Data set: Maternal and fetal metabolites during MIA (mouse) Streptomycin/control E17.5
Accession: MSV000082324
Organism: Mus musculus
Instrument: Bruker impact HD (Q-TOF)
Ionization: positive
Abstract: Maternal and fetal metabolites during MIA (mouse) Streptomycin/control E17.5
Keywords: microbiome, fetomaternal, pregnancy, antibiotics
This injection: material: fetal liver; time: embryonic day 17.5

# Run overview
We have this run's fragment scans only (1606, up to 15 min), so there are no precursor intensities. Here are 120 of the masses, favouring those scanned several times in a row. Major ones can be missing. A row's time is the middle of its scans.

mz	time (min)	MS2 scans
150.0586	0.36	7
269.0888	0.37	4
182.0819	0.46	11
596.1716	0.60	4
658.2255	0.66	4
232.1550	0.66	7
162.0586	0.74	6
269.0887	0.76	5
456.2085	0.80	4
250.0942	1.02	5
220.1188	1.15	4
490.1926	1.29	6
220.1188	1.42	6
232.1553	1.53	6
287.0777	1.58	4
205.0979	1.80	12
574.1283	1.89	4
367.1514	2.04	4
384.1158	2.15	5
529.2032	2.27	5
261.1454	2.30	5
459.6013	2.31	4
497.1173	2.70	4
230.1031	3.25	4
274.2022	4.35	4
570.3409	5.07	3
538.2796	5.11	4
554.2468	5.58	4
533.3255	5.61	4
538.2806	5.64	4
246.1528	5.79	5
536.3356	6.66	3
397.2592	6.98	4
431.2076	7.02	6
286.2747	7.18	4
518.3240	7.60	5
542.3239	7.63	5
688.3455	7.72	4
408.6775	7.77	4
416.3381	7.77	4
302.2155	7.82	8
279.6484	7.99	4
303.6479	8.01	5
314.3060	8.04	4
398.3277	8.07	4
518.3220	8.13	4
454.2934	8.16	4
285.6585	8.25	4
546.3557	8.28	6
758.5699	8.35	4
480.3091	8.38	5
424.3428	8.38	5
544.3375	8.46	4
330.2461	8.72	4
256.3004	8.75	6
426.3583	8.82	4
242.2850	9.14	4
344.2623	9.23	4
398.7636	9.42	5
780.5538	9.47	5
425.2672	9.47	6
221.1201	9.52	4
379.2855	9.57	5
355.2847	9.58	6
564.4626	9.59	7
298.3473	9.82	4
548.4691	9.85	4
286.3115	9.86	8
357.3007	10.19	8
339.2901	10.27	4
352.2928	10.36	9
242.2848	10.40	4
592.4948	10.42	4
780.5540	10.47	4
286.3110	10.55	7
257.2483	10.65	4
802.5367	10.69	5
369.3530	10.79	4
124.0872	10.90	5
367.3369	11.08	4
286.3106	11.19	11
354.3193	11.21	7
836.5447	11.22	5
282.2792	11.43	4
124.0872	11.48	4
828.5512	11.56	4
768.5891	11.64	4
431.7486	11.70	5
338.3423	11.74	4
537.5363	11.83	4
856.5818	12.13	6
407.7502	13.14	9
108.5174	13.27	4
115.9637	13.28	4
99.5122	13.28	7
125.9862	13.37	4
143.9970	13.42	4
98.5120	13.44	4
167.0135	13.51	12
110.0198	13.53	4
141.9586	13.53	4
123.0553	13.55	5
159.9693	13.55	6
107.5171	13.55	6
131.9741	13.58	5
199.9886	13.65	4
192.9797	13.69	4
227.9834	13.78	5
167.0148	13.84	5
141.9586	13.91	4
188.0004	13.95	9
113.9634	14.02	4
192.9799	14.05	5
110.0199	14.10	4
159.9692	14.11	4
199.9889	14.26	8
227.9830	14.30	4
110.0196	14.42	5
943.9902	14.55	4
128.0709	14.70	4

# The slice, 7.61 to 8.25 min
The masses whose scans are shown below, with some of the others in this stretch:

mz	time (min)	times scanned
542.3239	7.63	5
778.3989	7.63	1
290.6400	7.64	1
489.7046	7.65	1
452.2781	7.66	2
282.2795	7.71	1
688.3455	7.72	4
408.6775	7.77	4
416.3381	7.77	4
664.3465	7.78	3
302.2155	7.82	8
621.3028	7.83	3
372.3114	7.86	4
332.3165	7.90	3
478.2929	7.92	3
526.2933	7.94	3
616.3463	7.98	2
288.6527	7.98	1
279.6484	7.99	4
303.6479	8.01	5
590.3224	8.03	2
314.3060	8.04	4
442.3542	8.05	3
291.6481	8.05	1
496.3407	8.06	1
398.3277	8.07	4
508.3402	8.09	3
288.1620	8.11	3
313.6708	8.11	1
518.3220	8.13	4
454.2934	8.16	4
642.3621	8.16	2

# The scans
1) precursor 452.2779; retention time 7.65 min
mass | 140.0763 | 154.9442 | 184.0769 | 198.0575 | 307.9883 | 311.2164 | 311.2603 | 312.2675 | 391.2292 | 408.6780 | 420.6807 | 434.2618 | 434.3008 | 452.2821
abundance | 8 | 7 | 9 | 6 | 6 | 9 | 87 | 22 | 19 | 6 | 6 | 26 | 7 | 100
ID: The ion is best explained as C21H43NO7P+.
Fragment ions: 184.0769 C12H10NO+ | 311.2603 C19H35O3+ loss of C2H8NO4P | 452.2821 C21H43NO7P+ (precursor)

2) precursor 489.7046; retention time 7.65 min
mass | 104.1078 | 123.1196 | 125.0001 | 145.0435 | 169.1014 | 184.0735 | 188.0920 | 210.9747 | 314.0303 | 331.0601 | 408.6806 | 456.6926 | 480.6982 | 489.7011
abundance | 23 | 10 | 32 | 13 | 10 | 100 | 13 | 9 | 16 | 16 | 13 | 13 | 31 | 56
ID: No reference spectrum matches. No formula scored well. By mass alone: 169.1014 C13H13+, 104.1078 C5H14NO+. Often a marker: 104.1078 (choline); isomers are possible.

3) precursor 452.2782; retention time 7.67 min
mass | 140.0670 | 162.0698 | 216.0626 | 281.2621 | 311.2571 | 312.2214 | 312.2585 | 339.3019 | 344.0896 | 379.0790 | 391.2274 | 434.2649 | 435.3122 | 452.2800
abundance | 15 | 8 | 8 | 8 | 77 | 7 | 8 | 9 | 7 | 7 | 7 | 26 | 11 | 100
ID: Level 3: LPE 16:1 | C21H42NO7P | [M+H]+.
Fragment ions: 216.0626 C5H15NO6P+ | 311.2571 C19H35O3+ loss of C2H8NO4P | 391.2274 C19H36O6P+ loss of C2H7NO | 434.2649 C21H41NO6P+ loss of H2O | 452.2800 C21H43NO7P+ (precursor)

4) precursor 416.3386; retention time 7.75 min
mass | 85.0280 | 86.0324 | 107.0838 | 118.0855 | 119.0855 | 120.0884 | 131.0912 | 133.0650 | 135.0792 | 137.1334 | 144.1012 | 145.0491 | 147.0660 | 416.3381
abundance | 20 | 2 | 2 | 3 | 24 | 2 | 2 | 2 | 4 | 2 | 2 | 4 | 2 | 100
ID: [M+H]+ of CAR 16:0;O, C23H45NO5 (rule-based lipid annotation).
Fragment ions: 85.0280 C4H5O2+ | 118.0855 C5H12NO2+ | 119.0855 C9H11+ | 133.0650 C9H9O+ | 135.0792 C9H11O+ | 137.1334 C10H17+ | 144.1012 C7H14NO2+ | 145.0491 C6H9O4+ | 147.0660 C6H11O4+ | 416.3381 C23H46NO5+ (precursor)

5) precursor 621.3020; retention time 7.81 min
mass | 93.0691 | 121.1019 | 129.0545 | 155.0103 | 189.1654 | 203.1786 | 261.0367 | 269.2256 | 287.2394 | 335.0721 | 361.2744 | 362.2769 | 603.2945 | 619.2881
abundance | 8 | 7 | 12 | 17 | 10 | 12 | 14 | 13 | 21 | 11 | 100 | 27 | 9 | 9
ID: Likely the lipid LPI 20:4 (C29H49O12P, [M+H]+). Estimated probability 0.86.
Fragment ions: 93.0691 C7H9+ | 121.1019 C9H13+ | 129.0545 C6H9O3+ | 155.0103 C3H8O5P+ | 203.1786 C15H23+ | 261.0367 C6H14O9P+ | 269.2256 C20H29+ | 361.2744 C23H37O3+ | 603.2945 C29H48O11P+ loss of H2O

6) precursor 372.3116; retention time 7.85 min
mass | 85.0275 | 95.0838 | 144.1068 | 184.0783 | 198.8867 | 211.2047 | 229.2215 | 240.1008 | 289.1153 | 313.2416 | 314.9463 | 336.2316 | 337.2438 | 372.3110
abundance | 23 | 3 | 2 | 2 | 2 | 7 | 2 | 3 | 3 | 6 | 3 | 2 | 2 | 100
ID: Composition C21H42NO4+; not identified further. Estimated probability 0.97. Likely class: Fatty Acyls.
Fragment ions: 85.0275 C4H5O2+ | 211.2047 C14H27O+ loss of C7H15NO3 | 372.3110 C21H42NO4+ (precursor)

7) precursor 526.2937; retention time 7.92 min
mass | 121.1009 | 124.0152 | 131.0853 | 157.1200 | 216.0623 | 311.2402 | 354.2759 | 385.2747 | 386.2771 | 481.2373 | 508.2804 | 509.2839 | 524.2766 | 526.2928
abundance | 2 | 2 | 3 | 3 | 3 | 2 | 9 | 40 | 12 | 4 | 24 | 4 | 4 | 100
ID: Level 3: LPE 22:6 | C27H44NO7P | [M+H]+. Double-bond position and branching are not determined.
Fragment ions: 121.1009 C9H13+ | 124.0152 C2H7NO3P+ | 131.0853 C10H11+ | 216.0623 C5H15NO6P+ | 385.2747 C25H37O3+ loss of C2H8NO4P | 481.2373 C25H38O7P+ loss of C2H7N | 508.2804 C27H43NO6P+ loss of H2O | 526.2928 C27H45NO7P+ (precursor)

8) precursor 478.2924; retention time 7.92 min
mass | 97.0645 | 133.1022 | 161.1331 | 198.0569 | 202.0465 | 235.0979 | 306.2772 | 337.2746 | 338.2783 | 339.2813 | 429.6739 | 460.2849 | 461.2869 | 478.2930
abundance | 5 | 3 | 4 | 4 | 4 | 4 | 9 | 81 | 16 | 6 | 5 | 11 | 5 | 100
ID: LPE 18:2, C23H44NO7P, [M+H]+; lysophosphatidylethanolamine by its class-specific fragments.
Fragment ions: 97.0645 C6H9O+ | 133.1022 C10H13+ | 161.1331 C12H17+ | 202.0465 C4H13NO6P+ | 235.0979 C13H15O4+ | 306.2772 C20H36NO+ loss of C3H9O6P | 337.2746 C21H37O3+ loss of C2H8NO4P | 460.2849 C23H43NO6P+ loss of H2O | 478.2930 C23H45NO7P+ (precursor)

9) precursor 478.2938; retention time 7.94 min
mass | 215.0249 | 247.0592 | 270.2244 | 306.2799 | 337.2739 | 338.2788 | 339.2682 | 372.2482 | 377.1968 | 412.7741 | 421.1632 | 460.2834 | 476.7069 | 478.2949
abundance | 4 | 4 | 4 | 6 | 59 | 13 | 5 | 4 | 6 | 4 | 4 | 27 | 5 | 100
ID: lysophosphatidylethanolamine; LPE 18:2; C23H44NO7P; [M+H]+. The chain is known only by its carbons and double bonds.
Fragment ions: 306.2799 C20H36NO+ loss of C3H9O6P | 337.2739 C21H37O3+ loss of C2H8NO4P | 372.2482 C16H39NO6P+ loss of C7H6O | 460.2834 C23H43NO6P+ loss of H2O | 478.2949 C23H45NO7P+ (precursor)

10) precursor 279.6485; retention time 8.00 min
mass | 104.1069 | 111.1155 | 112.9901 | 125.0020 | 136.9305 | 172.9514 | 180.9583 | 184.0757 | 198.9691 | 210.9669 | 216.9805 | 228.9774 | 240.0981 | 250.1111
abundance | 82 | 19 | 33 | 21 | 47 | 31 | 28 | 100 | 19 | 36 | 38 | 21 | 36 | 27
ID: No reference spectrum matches. No formula scored well.

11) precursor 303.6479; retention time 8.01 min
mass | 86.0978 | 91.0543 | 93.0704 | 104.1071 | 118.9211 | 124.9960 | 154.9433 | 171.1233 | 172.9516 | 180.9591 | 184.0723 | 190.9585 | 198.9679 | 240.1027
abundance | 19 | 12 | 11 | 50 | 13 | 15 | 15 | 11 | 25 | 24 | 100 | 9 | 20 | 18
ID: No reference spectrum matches. No formula scored well. By mass alone: 93.0704 C7H9+, 91.0543 C7H7+.

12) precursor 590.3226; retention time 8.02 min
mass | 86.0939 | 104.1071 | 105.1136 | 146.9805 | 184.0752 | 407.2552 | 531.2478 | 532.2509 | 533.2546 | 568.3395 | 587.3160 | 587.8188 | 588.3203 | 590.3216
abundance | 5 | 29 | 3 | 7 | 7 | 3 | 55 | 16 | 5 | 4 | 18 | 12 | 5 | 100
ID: Likely the lipid LPC 22:6 (C30H50NO7P, [M+Na]+). Estimated probability 0.82.
Fragment ions: 104.1071 C5H14NO+ | 146.9805 C2H5NaO4P+ | 184.0752 C12H10NO+ | 531.2478 C27H41NaO7P+ loss of C3H9N | 590.3216 C30H50NNaO7P+ (precursor)

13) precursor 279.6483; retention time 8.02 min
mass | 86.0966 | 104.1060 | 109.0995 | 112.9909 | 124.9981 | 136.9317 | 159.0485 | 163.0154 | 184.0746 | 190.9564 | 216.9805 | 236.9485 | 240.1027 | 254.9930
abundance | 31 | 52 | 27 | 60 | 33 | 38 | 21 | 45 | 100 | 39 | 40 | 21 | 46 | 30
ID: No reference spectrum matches. No formula scored well.

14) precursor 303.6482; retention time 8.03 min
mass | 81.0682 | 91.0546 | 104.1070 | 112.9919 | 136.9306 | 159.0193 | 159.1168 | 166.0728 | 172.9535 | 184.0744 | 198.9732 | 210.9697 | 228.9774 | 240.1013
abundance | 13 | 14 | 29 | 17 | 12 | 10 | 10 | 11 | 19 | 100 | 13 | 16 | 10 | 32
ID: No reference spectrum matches. No formula scored well. By mass alone: 91.0546 C7H7+.

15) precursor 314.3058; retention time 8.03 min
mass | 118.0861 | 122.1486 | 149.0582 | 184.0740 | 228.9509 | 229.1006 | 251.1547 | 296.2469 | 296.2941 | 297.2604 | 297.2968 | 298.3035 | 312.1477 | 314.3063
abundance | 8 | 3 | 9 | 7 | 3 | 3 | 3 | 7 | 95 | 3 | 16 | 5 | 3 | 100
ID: C19H40NO2+; most likely C19H39NO2 as [M+H]+. No structure assigned. This scan alone may not settle the call. Estimated probability 0.74.
Fragment ions: 118.0861 C5H12NO2+ loss of C14H28 | 296.2941 C19H38NO+ loss of H2O | 314.3063 C19H40NO2+ (precursor)

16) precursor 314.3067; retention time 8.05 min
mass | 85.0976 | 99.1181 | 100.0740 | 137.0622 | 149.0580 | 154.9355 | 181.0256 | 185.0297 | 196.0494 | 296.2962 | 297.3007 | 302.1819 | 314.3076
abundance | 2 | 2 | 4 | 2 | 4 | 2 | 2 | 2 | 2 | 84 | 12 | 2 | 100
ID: C19H40NO2+; most likely C19H39NO2 as [M+H]+. No structure assigned. This scan alone may not settle the call. Estimated probability 0.72.
Fragment ions: 296.2962 C19H38NO+ loss of H2O | 314.3076 C19H40NO2+ (precursor)

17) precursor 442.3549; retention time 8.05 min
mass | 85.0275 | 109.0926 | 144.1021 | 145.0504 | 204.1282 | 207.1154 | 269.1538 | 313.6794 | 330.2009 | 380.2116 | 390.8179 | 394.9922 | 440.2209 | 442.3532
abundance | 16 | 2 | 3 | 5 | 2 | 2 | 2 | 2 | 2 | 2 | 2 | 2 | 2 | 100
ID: acylcarnitine; CAR 18:1;O; C25H47NO5; [M+H]+. The places of the oxygens and of any double bond are not determined.
Fragment ions: 85.0275 C4H5O2+ | 144.1021 C7H14NO2+ | 145.0504 C6H9O4+ | 207.1154 C16H15+ | 442.3532 C25H48NO5+ (precursor)

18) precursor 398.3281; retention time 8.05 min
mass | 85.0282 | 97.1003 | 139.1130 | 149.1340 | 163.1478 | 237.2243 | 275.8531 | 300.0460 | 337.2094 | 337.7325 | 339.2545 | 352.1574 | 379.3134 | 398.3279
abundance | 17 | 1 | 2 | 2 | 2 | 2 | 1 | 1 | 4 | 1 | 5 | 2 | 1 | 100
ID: Tentative composition C23H44NO4+. Estimated probability 0.80. Likely class: Fatty Acyls.
Fragment ions: 85.0282 C4H5O2+ | 97.1003 C7H13+ | 139.1130 C9H15O+ | 163.1478 C12H19+ | 339.2545 C20H35O4+ loss of C3H9N | 398.3279 C23H44NO4+ (precursor)

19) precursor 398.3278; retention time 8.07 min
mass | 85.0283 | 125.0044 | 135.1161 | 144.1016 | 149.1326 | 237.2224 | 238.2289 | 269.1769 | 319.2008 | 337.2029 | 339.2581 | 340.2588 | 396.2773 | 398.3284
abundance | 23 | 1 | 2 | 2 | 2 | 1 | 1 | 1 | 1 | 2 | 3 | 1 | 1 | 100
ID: Composition C23H44NO4+; not identified further. Estimated probability 0.98.
Fragment ions: 85.0283 C4H5O2+ | 135.1161 C10H15+ | 144.1016 C7H14NO2+ | 149.1326 C11H17+ | 237.2224 C16H29O+ loss of C7H15NO3 | 269.1769 C15H25O4+ loss of C8H19N | 398.3284 C23H44NO4+ (precursor)

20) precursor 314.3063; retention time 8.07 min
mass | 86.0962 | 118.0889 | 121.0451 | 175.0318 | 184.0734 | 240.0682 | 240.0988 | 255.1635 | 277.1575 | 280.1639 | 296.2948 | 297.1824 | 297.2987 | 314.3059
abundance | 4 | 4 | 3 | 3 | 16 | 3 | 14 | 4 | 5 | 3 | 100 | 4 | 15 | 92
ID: C19H40NO2+; most likely C19H39NO2 as [M+H]+. No structure assigned. Estimated probability 0.79.
Fragment ions: 296.2948 C19H38NO+ loss of H2O | 314.3059 C19H40NO2+ (precursor)

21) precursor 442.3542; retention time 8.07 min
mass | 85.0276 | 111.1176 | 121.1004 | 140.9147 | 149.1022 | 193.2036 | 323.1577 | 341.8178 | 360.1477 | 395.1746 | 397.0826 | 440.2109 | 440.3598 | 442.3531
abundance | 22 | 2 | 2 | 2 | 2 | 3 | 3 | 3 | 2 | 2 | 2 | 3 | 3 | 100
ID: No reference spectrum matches. No formula scored well. By mass alone: 111.1176 C8H15+.

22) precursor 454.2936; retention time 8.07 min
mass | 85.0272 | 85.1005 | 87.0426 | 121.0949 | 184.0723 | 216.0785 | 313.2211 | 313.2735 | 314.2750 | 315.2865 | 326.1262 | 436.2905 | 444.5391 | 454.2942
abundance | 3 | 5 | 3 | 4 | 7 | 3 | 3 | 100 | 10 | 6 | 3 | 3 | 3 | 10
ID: Composition C21H45NO7P+; not identified further. Estimated probability 0.97.
Fragment ions: 85.1005 C6H13+ | 184.0723 C5H15NO4P+ | 313.2735 C19H37O3+ loss of C2H8NO4P | 315.2865 C19H39O3+ loss of C2H6NO4P | 454.2942 C21H45NO7P+ (precursor)

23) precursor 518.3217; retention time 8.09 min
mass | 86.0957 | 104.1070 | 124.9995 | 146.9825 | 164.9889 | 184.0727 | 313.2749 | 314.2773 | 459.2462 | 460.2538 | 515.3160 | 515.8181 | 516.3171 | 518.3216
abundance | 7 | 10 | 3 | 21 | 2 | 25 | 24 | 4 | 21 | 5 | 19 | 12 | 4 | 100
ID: Composition C24H50NNaO7P+; not identified further. Estimated probability 1.00.
Fragment ions: 86.0957 C5H12N+ | 104.1070 C5H14NO+ | 146.9825 C2H5NaO4P+ | 313.2749 C19H37O3+ | 459.2462 C21H41NaO7P+ loss of C3H9N | 518.3216 C24H50NNaO7P+ (precursor)

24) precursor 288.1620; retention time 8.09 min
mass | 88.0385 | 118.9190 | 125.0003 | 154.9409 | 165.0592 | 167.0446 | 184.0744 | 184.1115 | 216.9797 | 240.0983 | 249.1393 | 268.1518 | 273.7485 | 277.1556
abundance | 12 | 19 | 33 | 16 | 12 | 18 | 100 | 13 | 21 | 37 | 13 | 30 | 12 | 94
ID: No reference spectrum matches. No formula scored well. By mass alone: 88.0385 C3H6NO2+.

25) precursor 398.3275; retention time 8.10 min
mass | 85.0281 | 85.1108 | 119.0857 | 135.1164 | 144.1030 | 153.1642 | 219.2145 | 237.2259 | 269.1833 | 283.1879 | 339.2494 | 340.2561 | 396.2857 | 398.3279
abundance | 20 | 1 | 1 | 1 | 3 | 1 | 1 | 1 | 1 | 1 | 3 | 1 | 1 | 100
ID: acylcarnitine; CAR 16:1; C23H43NO4; [M+H]+. Double-bond position and branching are not determined.
Fragment ions: 85.0281 C4H5O2+ | 119.0857 C9H11+ | 135.1164 C10H15+ | 144.1030 C7H14NO2+ | 153.1642 C11H21+ | 283.1879 C16H27O4+ loss of C7H17N | 398.3279 C23H44NO4+ (precursor)

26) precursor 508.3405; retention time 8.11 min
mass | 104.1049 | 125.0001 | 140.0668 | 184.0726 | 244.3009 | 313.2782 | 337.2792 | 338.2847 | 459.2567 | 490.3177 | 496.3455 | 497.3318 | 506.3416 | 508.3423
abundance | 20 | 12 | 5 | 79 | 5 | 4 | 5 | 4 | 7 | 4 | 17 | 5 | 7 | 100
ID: Likely the lipid LPC 17:1 (C25H50NO7P, [M+H]+). Estimated probability 0.74.
Fragment ions: 125.0001 C2H6O4P+ | 184.0726 C5H15NO4P+ | 338.2847 C24H36N+ | 508.3423 C25H51NO7P+ (precursor)

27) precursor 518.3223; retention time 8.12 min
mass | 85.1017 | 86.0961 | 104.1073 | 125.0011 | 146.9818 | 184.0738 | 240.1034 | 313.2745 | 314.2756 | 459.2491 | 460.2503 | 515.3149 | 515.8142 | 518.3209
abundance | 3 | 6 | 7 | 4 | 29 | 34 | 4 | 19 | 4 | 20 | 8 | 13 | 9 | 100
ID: Composition C24H50NNaO7P+; not identified further. Estimated probability 1.00. Likely class: Glycerophospholipids.
Fragment ions: 85.1017 C6H13+ | 86.0961 C5H12N+ | 104.1073 C5H14NO+ | 146.9818 C2H5NaO4P+ | 313.2745 C19H37O3+ | 459.2491 C21H41NaO7P+ loss of C3H9N | 518.3209 C24H50NNaO7P+ (precursor)

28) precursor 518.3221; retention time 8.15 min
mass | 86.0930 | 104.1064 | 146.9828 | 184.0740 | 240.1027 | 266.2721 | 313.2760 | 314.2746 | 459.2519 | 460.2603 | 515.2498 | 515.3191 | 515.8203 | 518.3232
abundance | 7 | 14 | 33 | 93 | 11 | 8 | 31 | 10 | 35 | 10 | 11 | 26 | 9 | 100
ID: Composition C24H50NNaO7P+; not identified further. This scan alone may not settle the call. Estimated probability 0.98.
Fragment ions: 104.1064 C5H14NO+ | 459.2519 C21H41NaO7P+ loss of C3H9N | 518.3232 C24H50NNaO7P+ (precursor)

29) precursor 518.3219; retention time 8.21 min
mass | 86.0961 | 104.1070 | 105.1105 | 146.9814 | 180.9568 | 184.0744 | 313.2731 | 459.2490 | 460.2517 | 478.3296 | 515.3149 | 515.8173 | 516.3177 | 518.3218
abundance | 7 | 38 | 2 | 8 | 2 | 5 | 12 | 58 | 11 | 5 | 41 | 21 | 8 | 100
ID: Likely the lipid LPC 16:0 (C24H50NO7P, [M+Na]+). Estimated probability 0.89.
Fragment ions: 86.0961 C5H12N+ | 104.1070 C5H14NO+ | 146.9814 C2H5NaO4P+ | 313.2731 C19H37O3+ | 459.2490 C21H41NaO7P+ loss of C3H9N | 518.3218 C24H50NNaO7P+ (precursor)

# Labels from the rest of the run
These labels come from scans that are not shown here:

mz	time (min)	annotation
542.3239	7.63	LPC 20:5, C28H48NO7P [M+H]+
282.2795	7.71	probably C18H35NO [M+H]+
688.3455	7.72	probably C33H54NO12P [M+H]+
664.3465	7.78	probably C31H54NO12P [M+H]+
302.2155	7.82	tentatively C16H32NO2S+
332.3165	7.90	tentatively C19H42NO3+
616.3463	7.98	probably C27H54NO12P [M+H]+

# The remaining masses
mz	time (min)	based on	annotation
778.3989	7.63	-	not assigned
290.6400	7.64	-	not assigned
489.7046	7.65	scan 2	not assigned
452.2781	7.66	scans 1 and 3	LPE 16:1, C21H42NO7P [M+H]+
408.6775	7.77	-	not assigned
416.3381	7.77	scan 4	CAR 16:0;O, C23H45NO5 [M+H]+
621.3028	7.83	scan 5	likely LPI 20:4, C29H49O12P [M+H]+
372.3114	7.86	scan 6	C21H42NO4+
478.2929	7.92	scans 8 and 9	LPE 18:2, C23H44NO7P [M+H]+
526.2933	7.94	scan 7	LPE 22:6, C27H44NO7P [M+H]+
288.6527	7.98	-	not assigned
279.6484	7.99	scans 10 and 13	not assigned
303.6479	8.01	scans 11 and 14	not assigned
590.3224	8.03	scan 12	likely LPC 22:6, C30H50NO7P [M+Na]+
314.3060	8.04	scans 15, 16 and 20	probably C19H39NO2 [M+H]+
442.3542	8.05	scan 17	CAR 18:1;O, C25H47NO5 [M+H]+
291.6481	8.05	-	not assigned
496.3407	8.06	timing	probably [M+H]+ of the molecule that gives 518.3220 (likely LPC 16:0)
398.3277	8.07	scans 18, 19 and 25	CAR 16:1, C23H43NO4 [M+H]+
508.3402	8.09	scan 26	likely LPC 17:1, C25H50NO7P [M+H]+, often an added standard
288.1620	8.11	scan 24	not assigned
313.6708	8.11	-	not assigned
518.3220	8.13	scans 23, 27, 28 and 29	likely LPC 16:0, C24H50NO7P [M+Na]+
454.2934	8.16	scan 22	C21H45NO7P+
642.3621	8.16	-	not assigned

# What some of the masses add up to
- At 8.13 min, 2 masses probably come from one molecule, likely LPC 16:0 (C24H50NO7P): 518.3220 [M+Na]+ and 496.3407 [M+H]+.